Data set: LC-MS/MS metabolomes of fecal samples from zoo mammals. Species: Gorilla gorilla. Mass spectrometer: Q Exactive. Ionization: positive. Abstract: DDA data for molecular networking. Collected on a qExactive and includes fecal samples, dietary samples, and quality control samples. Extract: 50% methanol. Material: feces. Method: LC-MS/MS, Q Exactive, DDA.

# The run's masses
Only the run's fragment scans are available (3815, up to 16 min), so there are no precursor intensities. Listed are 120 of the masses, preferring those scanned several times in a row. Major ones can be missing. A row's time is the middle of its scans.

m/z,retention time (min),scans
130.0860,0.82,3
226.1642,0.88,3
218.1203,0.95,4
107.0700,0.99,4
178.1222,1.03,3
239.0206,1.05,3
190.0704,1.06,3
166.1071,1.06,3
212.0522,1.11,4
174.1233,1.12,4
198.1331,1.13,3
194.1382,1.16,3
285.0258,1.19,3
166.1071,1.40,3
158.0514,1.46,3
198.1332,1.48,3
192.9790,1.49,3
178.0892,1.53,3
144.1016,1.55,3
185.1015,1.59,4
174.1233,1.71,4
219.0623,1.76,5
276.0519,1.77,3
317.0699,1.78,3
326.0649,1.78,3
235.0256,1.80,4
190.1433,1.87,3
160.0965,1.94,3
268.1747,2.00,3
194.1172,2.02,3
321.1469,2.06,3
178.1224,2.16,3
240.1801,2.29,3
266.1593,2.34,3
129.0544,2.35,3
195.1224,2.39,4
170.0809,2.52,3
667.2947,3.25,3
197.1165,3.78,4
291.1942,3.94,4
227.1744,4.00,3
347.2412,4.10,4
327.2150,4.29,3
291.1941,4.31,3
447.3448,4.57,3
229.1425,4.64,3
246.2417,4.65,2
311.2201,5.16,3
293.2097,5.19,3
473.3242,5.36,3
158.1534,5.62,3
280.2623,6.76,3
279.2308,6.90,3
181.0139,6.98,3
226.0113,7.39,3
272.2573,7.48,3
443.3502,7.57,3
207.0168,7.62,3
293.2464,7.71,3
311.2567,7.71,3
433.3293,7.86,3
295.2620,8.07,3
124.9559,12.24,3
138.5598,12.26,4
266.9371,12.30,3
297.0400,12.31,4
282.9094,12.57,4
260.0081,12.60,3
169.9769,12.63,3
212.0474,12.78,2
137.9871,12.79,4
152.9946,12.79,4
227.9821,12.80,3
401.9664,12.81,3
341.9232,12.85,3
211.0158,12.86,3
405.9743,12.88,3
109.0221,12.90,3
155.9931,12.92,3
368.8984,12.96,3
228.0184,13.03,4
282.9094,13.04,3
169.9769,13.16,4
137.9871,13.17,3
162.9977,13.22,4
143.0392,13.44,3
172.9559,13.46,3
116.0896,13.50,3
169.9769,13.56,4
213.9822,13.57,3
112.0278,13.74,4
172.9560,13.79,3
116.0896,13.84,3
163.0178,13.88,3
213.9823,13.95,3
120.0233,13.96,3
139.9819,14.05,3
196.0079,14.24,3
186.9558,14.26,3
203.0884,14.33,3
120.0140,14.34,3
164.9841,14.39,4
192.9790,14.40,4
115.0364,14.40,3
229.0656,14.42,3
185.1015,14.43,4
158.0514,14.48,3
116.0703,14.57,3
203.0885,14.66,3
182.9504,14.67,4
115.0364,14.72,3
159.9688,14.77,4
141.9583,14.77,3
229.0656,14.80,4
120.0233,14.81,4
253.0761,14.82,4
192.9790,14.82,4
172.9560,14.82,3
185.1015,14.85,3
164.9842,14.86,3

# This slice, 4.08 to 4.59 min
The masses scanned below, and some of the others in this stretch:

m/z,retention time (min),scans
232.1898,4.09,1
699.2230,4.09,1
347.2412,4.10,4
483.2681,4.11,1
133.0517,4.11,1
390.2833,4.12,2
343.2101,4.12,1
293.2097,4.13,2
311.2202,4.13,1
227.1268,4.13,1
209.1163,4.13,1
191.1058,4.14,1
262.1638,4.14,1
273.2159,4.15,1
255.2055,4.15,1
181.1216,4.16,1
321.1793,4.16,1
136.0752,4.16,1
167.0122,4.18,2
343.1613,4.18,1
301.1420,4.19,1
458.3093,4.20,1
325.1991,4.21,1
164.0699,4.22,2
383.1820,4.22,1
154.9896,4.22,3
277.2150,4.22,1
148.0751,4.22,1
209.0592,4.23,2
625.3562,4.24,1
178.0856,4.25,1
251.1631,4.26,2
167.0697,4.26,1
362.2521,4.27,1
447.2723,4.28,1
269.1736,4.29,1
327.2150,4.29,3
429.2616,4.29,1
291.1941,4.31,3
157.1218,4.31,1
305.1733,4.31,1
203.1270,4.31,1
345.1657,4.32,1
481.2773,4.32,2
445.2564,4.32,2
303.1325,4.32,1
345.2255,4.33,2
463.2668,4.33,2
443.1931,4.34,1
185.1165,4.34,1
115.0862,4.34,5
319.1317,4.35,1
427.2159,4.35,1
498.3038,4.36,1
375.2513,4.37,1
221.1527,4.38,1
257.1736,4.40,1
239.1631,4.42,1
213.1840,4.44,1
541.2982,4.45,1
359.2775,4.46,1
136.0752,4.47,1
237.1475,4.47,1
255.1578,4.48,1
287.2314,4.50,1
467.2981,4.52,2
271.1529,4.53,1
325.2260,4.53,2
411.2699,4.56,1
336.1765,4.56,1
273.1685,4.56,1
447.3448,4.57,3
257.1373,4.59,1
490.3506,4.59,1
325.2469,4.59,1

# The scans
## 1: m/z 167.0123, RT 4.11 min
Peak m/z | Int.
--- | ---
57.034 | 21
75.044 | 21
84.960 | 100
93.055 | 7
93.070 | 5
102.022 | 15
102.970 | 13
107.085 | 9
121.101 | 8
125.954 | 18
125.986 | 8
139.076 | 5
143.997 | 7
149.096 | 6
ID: Reads as inorganic or metal-containing ion. This scan alone may not settle the call.

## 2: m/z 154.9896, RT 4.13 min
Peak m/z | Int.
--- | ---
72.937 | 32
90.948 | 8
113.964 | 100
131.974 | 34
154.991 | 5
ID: Reads as inorganic or metal-containing ion.

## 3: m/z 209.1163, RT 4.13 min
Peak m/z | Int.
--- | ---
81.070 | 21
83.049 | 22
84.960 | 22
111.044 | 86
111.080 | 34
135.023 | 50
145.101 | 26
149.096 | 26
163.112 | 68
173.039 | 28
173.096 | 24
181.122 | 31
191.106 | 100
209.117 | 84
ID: Composition C12H17O3+; not identified further. Possibly formed in the source.
Peaks:
  209.117 precursor
  191.106 C12H15O2+ loss of H2O
  181.122 C11H17O2+ loss of CO
  173.096 C12H13O+ loss of 2 H2O
  163.112 C11H15O+ loss of CH2O2
  149.096 C10H13O+ loss of C2H4O2
  145.101 C11H13+ loss of CH2O2 + H2O
  111.080 C7H11O+ loss of C5H6O2
  111.044 C6H7O2+ loss of C6H10O
  83.049 C5H7O+
  81.070 C6H9+

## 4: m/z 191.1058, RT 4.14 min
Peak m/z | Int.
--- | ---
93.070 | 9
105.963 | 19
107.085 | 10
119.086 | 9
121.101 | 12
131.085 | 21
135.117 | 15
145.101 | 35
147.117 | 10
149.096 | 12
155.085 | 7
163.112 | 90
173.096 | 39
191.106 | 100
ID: Composition C12H15O2+; not identified further.
Peaks:
  191.106 precursor
  173.096 C12H13O+ loss of H2O
  163.112 C11H15O+ loss of CO
  155.085 C12H11+ loss of 2 H2O
  149.096 C10H13O+ loss of C2H2O
  147.117 C11H15+ loss of CO2
  145.101 C11H13+ loss of CH2O2
  135.117 C10H15+ loss of C2O2
  131.085 C10H11+ loss of C2H4O2
  121.101 C9H13+ loss of C3H2O2
  119.086 C9H11+ loss of C3H4O2
  107.085 C8H11+ loss of C4H4O2
  93.070 C7H9+ loss of C5H6O2

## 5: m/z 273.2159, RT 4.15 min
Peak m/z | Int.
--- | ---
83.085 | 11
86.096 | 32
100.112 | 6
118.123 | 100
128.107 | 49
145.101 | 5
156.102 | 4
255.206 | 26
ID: Ion C14H29N2O3+, likely [M+H]+ of C14H28N2O3; structure open. Class: Carboxylic acids and derivatives.
Peaks:
  255.206 C14H27N2O2+ loss of H2O
  156.102 C8H14NO2+
  145.101 C11H13+
  128.107 C7H14NO+
  118.123 C6H16NO+
  100.112 C6H14N+
  86.096 C5H12N+
  83.085 C6H11+

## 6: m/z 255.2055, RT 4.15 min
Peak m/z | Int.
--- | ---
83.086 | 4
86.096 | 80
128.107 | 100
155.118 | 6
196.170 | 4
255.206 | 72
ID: Appears at about the same time as scan 5, and together they fit one molecule, C14H28N2O3, as [M+H]+ there and [M+H-H2O]+ here. That would make the ion C14H27N2O2+.
Peaks:
  255.206 precursor
  196.170 C12H22NO+ loss of C2H5NO
  155.118 C8H15N2O+
  128.107 C7H14NO+
  86.096 C5H12N+
  83.086 C6H11+

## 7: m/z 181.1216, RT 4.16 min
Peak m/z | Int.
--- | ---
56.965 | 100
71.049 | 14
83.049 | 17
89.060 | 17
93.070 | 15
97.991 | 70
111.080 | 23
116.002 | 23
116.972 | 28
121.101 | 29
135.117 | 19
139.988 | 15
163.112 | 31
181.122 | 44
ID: Composition C11H17O2+; not identified further. Much of the strong signal is not assigned to this ion.

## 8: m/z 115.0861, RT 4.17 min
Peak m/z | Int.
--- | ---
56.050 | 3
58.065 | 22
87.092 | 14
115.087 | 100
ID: [M+H]+ of C5H10N2O; best candidate, uncertain: 1,3-Dimethyl-2-imidazolidinone, CN1CCN(C)C1=O.
Peaks:
  115.087 precursor
  87.092 C4H11N2+ loss of CO
  58.065 C3H8N+ loss of C2H3NO
  56.050 C3H6N+ loss of C2H5NO
Candidates for C5H10N2O [M+H]+, with the chance of each:
  1,3-Dimethyl-2-imidazolidinone, CN1CCN(C)C1=O (0.68)
  1-methylpiperazin-2-one, CN1CCNCC1=O (0.07)
  none of these (0.25)

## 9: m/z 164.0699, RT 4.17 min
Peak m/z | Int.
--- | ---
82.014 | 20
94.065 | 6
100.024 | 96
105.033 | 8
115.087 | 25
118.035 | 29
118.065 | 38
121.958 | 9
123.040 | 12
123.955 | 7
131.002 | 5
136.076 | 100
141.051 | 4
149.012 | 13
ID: Composition C9H10NO2+; not identified further. This scan alone may not settle the call. Much of the strong signal is not assigned to this ion.

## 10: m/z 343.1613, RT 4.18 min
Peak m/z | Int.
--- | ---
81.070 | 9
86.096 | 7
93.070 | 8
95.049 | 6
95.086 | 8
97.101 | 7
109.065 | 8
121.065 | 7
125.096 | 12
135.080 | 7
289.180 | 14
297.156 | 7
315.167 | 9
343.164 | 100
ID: Ion C17H24N2NaO4+, likely [M+Na]+ of C17H24N2O4; structure open. Another ion of the same compound would help confirm this.
Peaks:
  343.164 precursor
  315.167 C16H24N2NaO3+ loss of CO
  135.080 C9H11O+
  125.096 C8H13O+
  121.065 C8H9O+
  109.065 C7H9O+
  97.101 C7H13+
  95.086 C7H11+
  95.049 C6H7O+
  93.070 C7H9+
  86.096 C5H12N+
  81.070 C6H9+

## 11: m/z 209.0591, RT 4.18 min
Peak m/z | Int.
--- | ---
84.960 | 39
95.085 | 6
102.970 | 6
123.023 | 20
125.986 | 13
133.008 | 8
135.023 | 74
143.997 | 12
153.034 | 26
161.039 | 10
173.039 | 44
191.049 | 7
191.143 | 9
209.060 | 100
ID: Neutral losses: H2O to 191.049, 2 H2O to 173.039. Low-mass fragments fit 95.085 C7H11+.

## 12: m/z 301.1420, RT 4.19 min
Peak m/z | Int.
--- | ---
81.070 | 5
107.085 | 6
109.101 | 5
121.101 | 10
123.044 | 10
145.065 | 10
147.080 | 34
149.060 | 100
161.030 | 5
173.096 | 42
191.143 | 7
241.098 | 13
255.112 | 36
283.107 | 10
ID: Composition C18H21O4+; not identified further.
Peaks:
  173.096 C12H13O+
  149.060 C9H9O2+
  147.080 C10H11O+
  145.065 C10H9O+
  123.044 C7H7O2+
  121.101 C9H13+
  109.101 C8H13+
  107.085 C8H11+
  81.070 C6H9+

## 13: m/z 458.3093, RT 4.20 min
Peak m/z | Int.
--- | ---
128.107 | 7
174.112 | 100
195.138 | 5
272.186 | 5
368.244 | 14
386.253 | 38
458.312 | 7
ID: Tentative composition C24H44NO7+. Another ion of the same compound would help confirm this.
Peaks:
  458.312 precursor
  386.253 C20H36NO6+ loss of C4H8O
  368.244 C20H34NO5+ loss of C4H10O2
  272.186 C14H26NO4+
  195.138 C12H19O2+
  174.112 C8H16NO3+
  128.107 C7H14NO+

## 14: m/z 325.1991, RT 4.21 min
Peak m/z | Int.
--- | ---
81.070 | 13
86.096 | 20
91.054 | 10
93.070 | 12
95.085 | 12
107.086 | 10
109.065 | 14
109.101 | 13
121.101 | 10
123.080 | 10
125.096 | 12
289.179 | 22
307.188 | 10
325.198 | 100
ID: Neutral losses: 2 H2O to 289.179. Low-mass fragments fit 125.096 C8H13O+, 123.080 C8H11O+, 121.101 C9H13+, 109.101 C8H13+, 109.065 C7H9O+, 107.086 C8H11+, 95.085 C7H11+, 93.070 C7H9+, 91.054 C7H7+, 86.096 C5H12N+, 81.070 C6H9+.

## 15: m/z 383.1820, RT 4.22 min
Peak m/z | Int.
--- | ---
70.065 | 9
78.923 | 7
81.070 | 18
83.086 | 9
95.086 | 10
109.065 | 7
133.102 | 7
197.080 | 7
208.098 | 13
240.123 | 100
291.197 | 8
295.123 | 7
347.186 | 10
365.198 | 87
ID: Tentative composition C18H32KO6+. Another ion of the same compound would help confirm this.

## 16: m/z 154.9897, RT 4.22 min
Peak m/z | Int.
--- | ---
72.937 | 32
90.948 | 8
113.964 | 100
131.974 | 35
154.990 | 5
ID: Reads as inorganic or metal-containing ion.

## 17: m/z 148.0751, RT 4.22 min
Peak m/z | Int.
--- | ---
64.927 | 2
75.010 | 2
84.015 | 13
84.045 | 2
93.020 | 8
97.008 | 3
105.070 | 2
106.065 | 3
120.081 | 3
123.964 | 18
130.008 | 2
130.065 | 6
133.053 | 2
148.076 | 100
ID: Ion C9H10NO+, likely [M+H]+ of C9H9NO; structure open.

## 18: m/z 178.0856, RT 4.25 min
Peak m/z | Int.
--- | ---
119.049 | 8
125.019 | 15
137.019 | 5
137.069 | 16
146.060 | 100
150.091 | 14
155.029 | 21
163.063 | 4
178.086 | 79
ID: Composition C10H12NO2+; not identified further.
Peaks:
  178.086 precursor
  150.091 C9H12NO+ loss of CO
  146.060 C9H8NO+ loss of CH4O
  119.049 C8H7O+ loss of C2H5NO
Candidates for C10H11NO2 [M+H]+, with the chance of each:
  3-(methoxymethyl)-1H-indol-5-ol, COCc1c[nH]c2ccc(O)cc12 (0.28)
  none of these (0.72)

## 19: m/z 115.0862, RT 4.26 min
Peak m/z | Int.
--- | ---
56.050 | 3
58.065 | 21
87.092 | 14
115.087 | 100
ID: [M+H]+ of C5H10N2O; best candidate, uncertain: 1,3-Dimethyl-2-imidazolidinone, CN1CCN(C)C1=O.
Peaks:
  115.087 precursor
  87.092 C4H11N2+ loss of CO
  58.065 C3H8N+ loss of C2H3NO
  56.050 C3H6N+ loss of C2H5NO
Candidates for C5H10N2O [M+H]+, with the chance of each:
  1,3-Dimethyl-2-imidazolidinone, CN1CCN(C)C1=O (0.68)
  1-methylpiperazin-2-one, CN1CCNCC1=O (0.07)
  none of these (0.25)

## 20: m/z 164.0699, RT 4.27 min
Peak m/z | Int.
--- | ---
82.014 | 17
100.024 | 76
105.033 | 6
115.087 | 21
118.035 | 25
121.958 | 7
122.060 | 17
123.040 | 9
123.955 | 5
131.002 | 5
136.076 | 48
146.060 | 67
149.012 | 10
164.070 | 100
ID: Composition C9H10NO2+; not identified further. This scan alone may not settle the call.

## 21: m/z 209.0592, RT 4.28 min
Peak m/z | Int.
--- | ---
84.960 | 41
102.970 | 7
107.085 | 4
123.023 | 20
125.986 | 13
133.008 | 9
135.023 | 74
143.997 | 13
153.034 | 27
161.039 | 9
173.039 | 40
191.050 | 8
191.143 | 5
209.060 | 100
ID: Neutral losses: H2O to 191.050, 2 H2O to 173.039.

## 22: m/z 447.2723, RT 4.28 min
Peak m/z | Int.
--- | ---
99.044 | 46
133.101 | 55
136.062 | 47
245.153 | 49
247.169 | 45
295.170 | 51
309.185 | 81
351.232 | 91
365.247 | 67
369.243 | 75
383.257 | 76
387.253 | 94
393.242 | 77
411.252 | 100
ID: Composition C26H39O6+; not identified further.
Peaks:
  411.252 C26H35O4+ loss of 2 H2O
  393.242 C26H33O3+ loss of 3 H2O
  387.253 C24H35O4+ loss of C2H4O2
  383.257 C25H35O3+ loss of CH2O2 + H2O
  369.243 C24H33O3+ loss of C2H6O3
  365.247 C25H33O2+
  351.232 C24H31O2+
  247.169 C16H23O2+
  245.153 C16H21O2+
  133.101 C10H13+
  99.044 C5H7O2+

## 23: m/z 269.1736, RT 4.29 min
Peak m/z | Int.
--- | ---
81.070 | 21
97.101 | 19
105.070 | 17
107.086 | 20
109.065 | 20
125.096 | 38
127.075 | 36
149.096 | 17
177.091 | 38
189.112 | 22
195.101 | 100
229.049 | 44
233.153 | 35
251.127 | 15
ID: Tentative composition C15H25O4+.
Peaks:
  233.153 C15H21O2+ loss of 2 H2O
  195.101 C11H15O3+ loss of C4H10O
  189.112 C9H17O4+ loss of C6H8
  149.096 C10H13O+
  127.075 C7H11O2+
  125.096 C8H13O+
  109.065 C7H9O+
  107.086 C8H11+
  105.070 C8H9+
  97.101 C7H13+
  81.070 C6H9+

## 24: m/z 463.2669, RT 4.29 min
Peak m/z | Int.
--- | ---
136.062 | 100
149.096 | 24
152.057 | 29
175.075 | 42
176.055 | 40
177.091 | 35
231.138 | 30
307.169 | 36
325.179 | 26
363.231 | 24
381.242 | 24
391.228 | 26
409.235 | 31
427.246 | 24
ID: Tentative composition C26H39O7+.
Peaks:
  427.246 C26H35O5+ loss of 2 H2O
  391.228 C26H31O3+
  381.242 C25H33O3+
  363.231 C25H31O2+
  231.138 C15H19O2+
  177.091 C11H13O2+
  175.075 C11H11O2+
  149.096 C10H13O+

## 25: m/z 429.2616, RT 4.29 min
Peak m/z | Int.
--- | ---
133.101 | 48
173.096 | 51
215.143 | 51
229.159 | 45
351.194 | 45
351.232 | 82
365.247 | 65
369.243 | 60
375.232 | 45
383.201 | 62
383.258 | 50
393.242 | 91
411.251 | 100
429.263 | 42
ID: Ion C26H37O5+, likely [M+H]+ of C26H36O5; structure open.
Peaks:
  429.263 precursor
  393.242 C26H33O3+ loss of 2 H2O
  383.258 C25H35O3+ loss of CH2O2
  375.232 C26H31O2+ loss of 3 H2O
  369.243 C24H33O3+ loss of C2H4O2
  365.247 C25H33O2+ loss of CH2O2 + H2O
  351.232 C24H31O2+ loss of C2H6O3
  351.194 C23H27O3+
  229.159 C16H21O+
  215.143 C15H19O+
  173.096 C12H13O+
  133.101 C10H13+

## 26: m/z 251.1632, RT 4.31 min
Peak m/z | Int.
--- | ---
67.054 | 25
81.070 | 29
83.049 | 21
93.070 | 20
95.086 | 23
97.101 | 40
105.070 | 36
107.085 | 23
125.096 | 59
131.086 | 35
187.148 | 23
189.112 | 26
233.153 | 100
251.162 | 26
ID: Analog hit: FA 18:2;O3 | [M+H-2H2O]+ | delta -42.0470 | -C3H6. (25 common, 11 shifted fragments) That gives C15H23O3+. The link is tentative.
Peaks:
  251.162 precursor
  233.153 C15H21O2+ loss of H2O
  187.148 C14H19+ loss of CH2O2 + H2O
  131.086 C10H11+
  125.096 C8H13O+
  107.085 C8H11+
  105.070 C8H9+
  97.101 C7H13+
  95.086 C7H11+
  93.070 C7H9+
  83.049 C5H7O+
  81.070 C6H9+
  67.054 C5H7+

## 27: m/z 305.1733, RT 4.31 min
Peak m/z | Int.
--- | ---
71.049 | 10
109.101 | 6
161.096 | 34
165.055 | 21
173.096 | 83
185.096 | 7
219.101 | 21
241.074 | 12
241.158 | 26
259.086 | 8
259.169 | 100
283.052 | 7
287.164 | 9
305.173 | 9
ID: Composition C18H25O4+; not identified further.
Peaks:
  305.173 precursor
  287.164 C18H23O3+ loss of H2O
  259.169 C17H23O2+ loss of CH2O2
  241.158 C17H21O+ loss of CH2O2 + H2O
  219.101 C13H15O3+ loss of C5H10O
  185.096 C13H13O+
  173.096 C12H13O+
  165.055 C9H9O3+
  161.096 C11H13O+
  109.101 C8H13+
  71.049 C4H7O+

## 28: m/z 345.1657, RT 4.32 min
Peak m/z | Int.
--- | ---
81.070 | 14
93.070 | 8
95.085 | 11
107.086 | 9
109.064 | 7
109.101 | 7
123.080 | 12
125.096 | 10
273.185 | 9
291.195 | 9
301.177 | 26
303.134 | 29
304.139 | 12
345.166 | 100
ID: Tentative composition C18H26NaO5+.
Peaks:
  345.166 precursor
  301.177 C17H26NaO3+ loss of CO2
  125.096 C8H13O+
  123.080 C8H11O+
  109.101 C8H13+
  109.064 C7H9O+
  107.086 C8H11+
  95.085 C7H11+
  93.070 C7H9+
  81.070 C6H9+

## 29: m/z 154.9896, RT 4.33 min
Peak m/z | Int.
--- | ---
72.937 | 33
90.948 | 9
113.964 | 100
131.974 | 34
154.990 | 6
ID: Reads as inorganic or metal-containing ion.

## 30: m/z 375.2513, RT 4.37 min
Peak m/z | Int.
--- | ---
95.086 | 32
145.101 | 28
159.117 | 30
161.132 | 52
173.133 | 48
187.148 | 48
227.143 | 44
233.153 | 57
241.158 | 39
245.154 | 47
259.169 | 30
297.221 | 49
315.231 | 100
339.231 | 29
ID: Composition C23H35O4+; not identified further.
Peaks:
  339.231 C23H31O2+ loss of 2 H2O
  315.231 C21H31O2+ loss of C2H4O2
  297.221 C21H29O+ loss of C2H6O3
  259.169 C17H23O2+
  245.154 C16H21O2+
  241.158 C17H21O+
  233.153 C15H21O2+
  227.143 C16H19O+
  187.148 C14H19+
  173.133 C13H17+
  161.132 C12H17+
  159.117 C12H15+
  145.101 C11H13+
  95.086 C7H11+

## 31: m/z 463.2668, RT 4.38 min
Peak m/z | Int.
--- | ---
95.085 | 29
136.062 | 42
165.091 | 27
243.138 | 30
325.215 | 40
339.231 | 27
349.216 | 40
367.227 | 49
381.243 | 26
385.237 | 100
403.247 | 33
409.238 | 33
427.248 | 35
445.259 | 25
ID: Composition C26H39O7+; not identified further.
Peaks:
  445.259 C26H37O6+ loss of H2O
  427.248 C26H35O5+ loss of 2 H2O
  409.238 C26H33O4+ loss of 3 H2O
  403.247 C24H35O5+ loss of C2H4O2
  385.237 C24H33O4+ loss of C2H6O3
  381.243 C25H33O3+
  367.227 C24H31O3+
  349.216 C24H29O2+
  339.231 C23H31O2+
  325.215 C22H29O2+
  243.138 C16H19O2+
  165.091 C10H13O2+
  95.085 C7H11+

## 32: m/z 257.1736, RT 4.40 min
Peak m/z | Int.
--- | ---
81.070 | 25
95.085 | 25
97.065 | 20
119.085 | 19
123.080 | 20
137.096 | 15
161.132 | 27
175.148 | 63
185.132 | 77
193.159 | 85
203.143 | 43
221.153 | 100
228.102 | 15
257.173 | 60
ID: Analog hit: Dodecanedioic acid | O=C(O)CCCCCCCCCCC(=O)O | [M+H]+ | delta +26.0157 | +C2H2. 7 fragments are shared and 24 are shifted. Likely C14H24O4, observed as [M+H]+. Treat the relationship as a lead only.
Peaks:
  257.173 precursor
  221.153 C14H21O2+ loss of 2 H2O
  203.143 C14H19O+ loss of 3 H2O
  193.159 C13H21O+ loss of CH2O2 + H2O
  185.132 C14H17+
  175.148 C13H19+
  161.132 C12H17+
  137.096 C9H13O+
  123.080 C8H11O+
  119.085 C9H11+
  97.065 C6H9O+
  95.085 C7H11+
  81.070 C6H9+

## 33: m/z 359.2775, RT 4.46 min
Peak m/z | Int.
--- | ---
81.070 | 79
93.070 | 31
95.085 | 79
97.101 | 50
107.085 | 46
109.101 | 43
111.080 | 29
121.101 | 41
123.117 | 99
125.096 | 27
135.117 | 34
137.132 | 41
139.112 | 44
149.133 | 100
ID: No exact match. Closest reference: FA 18:1;O2 ([M+H]+ 315.2530), shifted by +44.0262 (+C2H4O). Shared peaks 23, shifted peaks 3. So [M+H]+ of C20H38O5. The formula is firmer than the structure.
Peaks:
  149.133 C11H17+
  139.112 C9H15O+
  137.132 C10H17+
  135.117 C10H15+
  125.096 C8H13O+
  123.117 C9H15+
  121.101 C9H13+
  111.080 C7H11O+
  109.101 C8H13+
  107.085 C8H11+
  97.101 C7H13+
  95.085 C7H11+
  93.070 C7H9+
  81.070 C6H9+

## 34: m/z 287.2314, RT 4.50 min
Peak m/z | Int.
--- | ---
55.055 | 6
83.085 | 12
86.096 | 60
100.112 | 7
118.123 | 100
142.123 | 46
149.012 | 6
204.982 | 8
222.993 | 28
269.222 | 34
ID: Tentative composition C15H31N2O3+.
Peaks:
  269.222 C15H29N2O2+ loss of H2O
  142.123 C8H16NO+
  118.123 C6H16NO+
  100.112 C6H14N+
  86.096 C5H12N+
  83.085 C6H11+
  55.055 C4H7+

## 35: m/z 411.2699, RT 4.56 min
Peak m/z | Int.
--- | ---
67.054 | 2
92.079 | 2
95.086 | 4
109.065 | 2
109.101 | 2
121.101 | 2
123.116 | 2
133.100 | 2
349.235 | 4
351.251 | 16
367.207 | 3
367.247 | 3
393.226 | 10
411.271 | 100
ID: Tentative composition C21H40NaO6+.
Peaks:
  411.271 precursor
  351.251 C19H36NaO4+ loss of C2H4O2
  349.235 C19H34NaO4+ loss of C2H6O2
  133.100 C10H13+
  123.116 C9H15+
  121.101 C9H13+
  109.101 C8H13+
  109.065 C7H9O+
  95.086 C7H11+
  67.054 C5H7+

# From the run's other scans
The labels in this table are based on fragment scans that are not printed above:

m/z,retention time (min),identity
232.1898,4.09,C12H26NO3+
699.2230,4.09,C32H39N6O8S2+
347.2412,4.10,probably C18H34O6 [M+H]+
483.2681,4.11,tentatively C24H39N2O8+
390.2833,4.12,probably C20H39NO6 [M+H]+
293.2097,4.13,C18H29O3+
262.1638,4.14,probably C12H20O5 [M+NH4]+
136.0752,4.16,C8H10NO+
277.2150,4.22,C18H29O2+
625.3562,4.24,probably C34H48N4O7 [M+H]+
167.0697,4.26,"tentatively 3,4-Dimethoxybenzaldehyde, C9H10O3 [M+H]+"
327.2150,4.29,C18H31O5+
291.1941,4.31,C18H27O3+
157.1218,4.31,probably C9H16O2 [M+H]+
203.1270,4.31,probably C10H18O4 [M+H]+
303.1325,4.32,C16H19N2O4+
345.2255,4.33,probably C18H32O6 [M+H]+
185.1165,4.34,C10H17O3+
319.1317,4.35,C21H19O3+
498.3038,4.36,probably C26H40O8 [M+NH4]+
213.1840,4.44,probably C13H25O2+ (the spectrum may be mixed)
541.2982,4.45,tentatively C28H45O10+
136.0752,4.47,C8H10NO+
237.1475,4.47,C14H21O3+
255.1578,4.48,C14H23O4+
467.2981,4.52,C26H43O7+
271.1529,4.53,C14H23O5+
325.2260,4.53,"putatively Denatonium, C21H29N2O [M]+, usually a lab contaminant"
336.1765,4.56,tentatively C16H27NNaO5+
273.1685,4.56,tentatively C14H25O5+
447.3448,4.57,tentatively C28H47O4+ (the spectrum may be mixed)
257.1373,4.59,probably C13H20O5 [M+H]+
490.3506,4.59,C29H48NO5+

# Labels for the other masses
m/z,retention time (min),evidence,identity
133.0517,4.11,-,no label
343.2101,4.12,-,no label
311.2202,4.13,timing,probably [M+H-2H2O]+ of the molecule that gives 347.2412 (C18H34O6)
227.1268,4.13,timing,probably [M+H-H2O]+ of the molecule that gives 262.1638 (C12H20O5)
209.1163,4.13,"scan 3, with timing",probably [M+H-2H2O]+ of the molecule that gives 262.1638 (C12H20O5)
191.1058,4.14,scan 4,C12H15O2+
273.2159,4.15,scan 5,probably C14H28N2O3 [M+H]+
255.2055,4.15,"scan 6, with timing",probably [M+H-H2O]+ of the molecule that gives 273.2159 (C14H28N2O3)
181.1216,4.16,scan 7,probably C11H17O2+ (the spectrum may be mixed)
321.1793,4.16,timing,probably [M+H]+ of the molecule that gives 343.1613 (C17H24N2O4)
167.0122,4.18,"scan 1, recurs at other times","probably an inorganic or metal-containing ion (perhaps background, or a peak's tail)"
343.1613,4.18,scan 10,probably C17H24N2O4 [M+Na]+
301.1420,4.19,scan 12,C18H21O4+
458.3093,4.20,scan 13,tentatively C24H44NO7+
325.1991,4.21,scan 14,no label
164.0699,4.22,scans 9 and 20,probably C9H10NO2+ (the spectrum may be mixed)
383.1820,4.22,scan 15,tentatively C18H32KO6+
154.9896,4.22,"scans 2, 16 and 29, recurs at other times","probably an inorganic or metal-containing ion (perhaps background, or a peak's tail)"
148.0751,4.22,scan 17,probably C9H9NO [M+H]+
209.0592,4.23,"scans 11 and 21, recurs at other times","no label (perhaps background, or a peak's tail)"
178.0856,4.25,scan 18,C10H12NO2+
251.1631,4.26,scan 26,C15H23O3+
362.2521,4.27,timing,probably [M+NH4]+ of the molecule that gives 345.2255 (C18H32O6)
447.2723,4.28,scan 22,C26H39O6+
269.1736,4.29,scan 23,tentatively C15H25O4+
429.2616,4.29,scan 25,probably C26H36O5 [M+H]+
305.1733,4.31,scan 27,C18H25O4+
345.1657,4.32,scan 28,tentatively C18H26NaO5+
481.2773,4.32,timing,probably [M+H]+ of the molecule that gives 498.3038 (C26H40O8)
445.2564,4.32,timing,probably [M+H-2H2O]+ of the molecule that gives 498.3038 (C26H40O8)
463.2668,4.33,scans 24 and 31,tentatively C26H39O7+
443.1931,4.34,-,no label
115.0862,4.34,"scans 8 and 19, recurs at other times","tentatively 1,3-Dimethyl-2-imidazolidinone, C5H10N2O [M+H]+ (perhaps background, or a peak's tail)"
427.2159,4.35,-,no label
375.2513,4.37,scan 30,C23H35O4+
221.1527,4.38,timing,probably [M+H-2H2O]+ of the molecule that gives 257.1736 (C14H24O4)
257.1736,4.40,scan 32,probably C14H24O4 [M+H]+
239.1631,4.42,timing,probably [M+H-H2O]+ of the molecule that gives 257.1736 (C14H24O4)
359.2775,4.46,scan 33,probably C20H38O5 [M+H]+
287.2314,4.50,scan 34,tentatively C15H31N2O3+
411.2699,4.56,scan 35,tentatively C21H40NaO6+
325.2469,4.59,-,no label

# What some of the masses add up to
- At 4.10 min, 2 masses probably come from one molecule, C18H34O6: 347.2412 [M+H]+ and 311.2202 [M+H-2H2O]+.
- At 4.14 min, 3 masses probably come from one molecule, C12H20O5: 262.1638 [M+NH4]+, 227.1268 [M+H-H2O]+ and 209.1163 [M+H-2H2O]+.
- At 4.15 min, 2 masses probably come from one molecule, C14H28N2O3: 273.2159 [M+H]+ and 255.2055 [M+H-H2O]+.
- At 4.18 min, 2 masses probably come from one molecule, C17H24N2O4: 343.1613 [M+Na]+ and 321.1793 [M+H]+.
- At 4.33 min, 2 masses probably come from one molecule, C18H32O6: 345.2255 [M+H]+ and 362.2521 [M+NH4]+.
- At 4.36 min, 3 masses probably come from one molecule, C26H40O8: 498.3038 [M+NH4]+, 481.2773 [M+H]+ and 445.2564 [M+H-2H2O]+.
- At 4.40 min, 3 masses probably come from one molecule, C14H24O4: 257.1736 [M+H]+, 239.1631 [M+H-H2O]+ and 221.1527 [M+H-2H2O]+.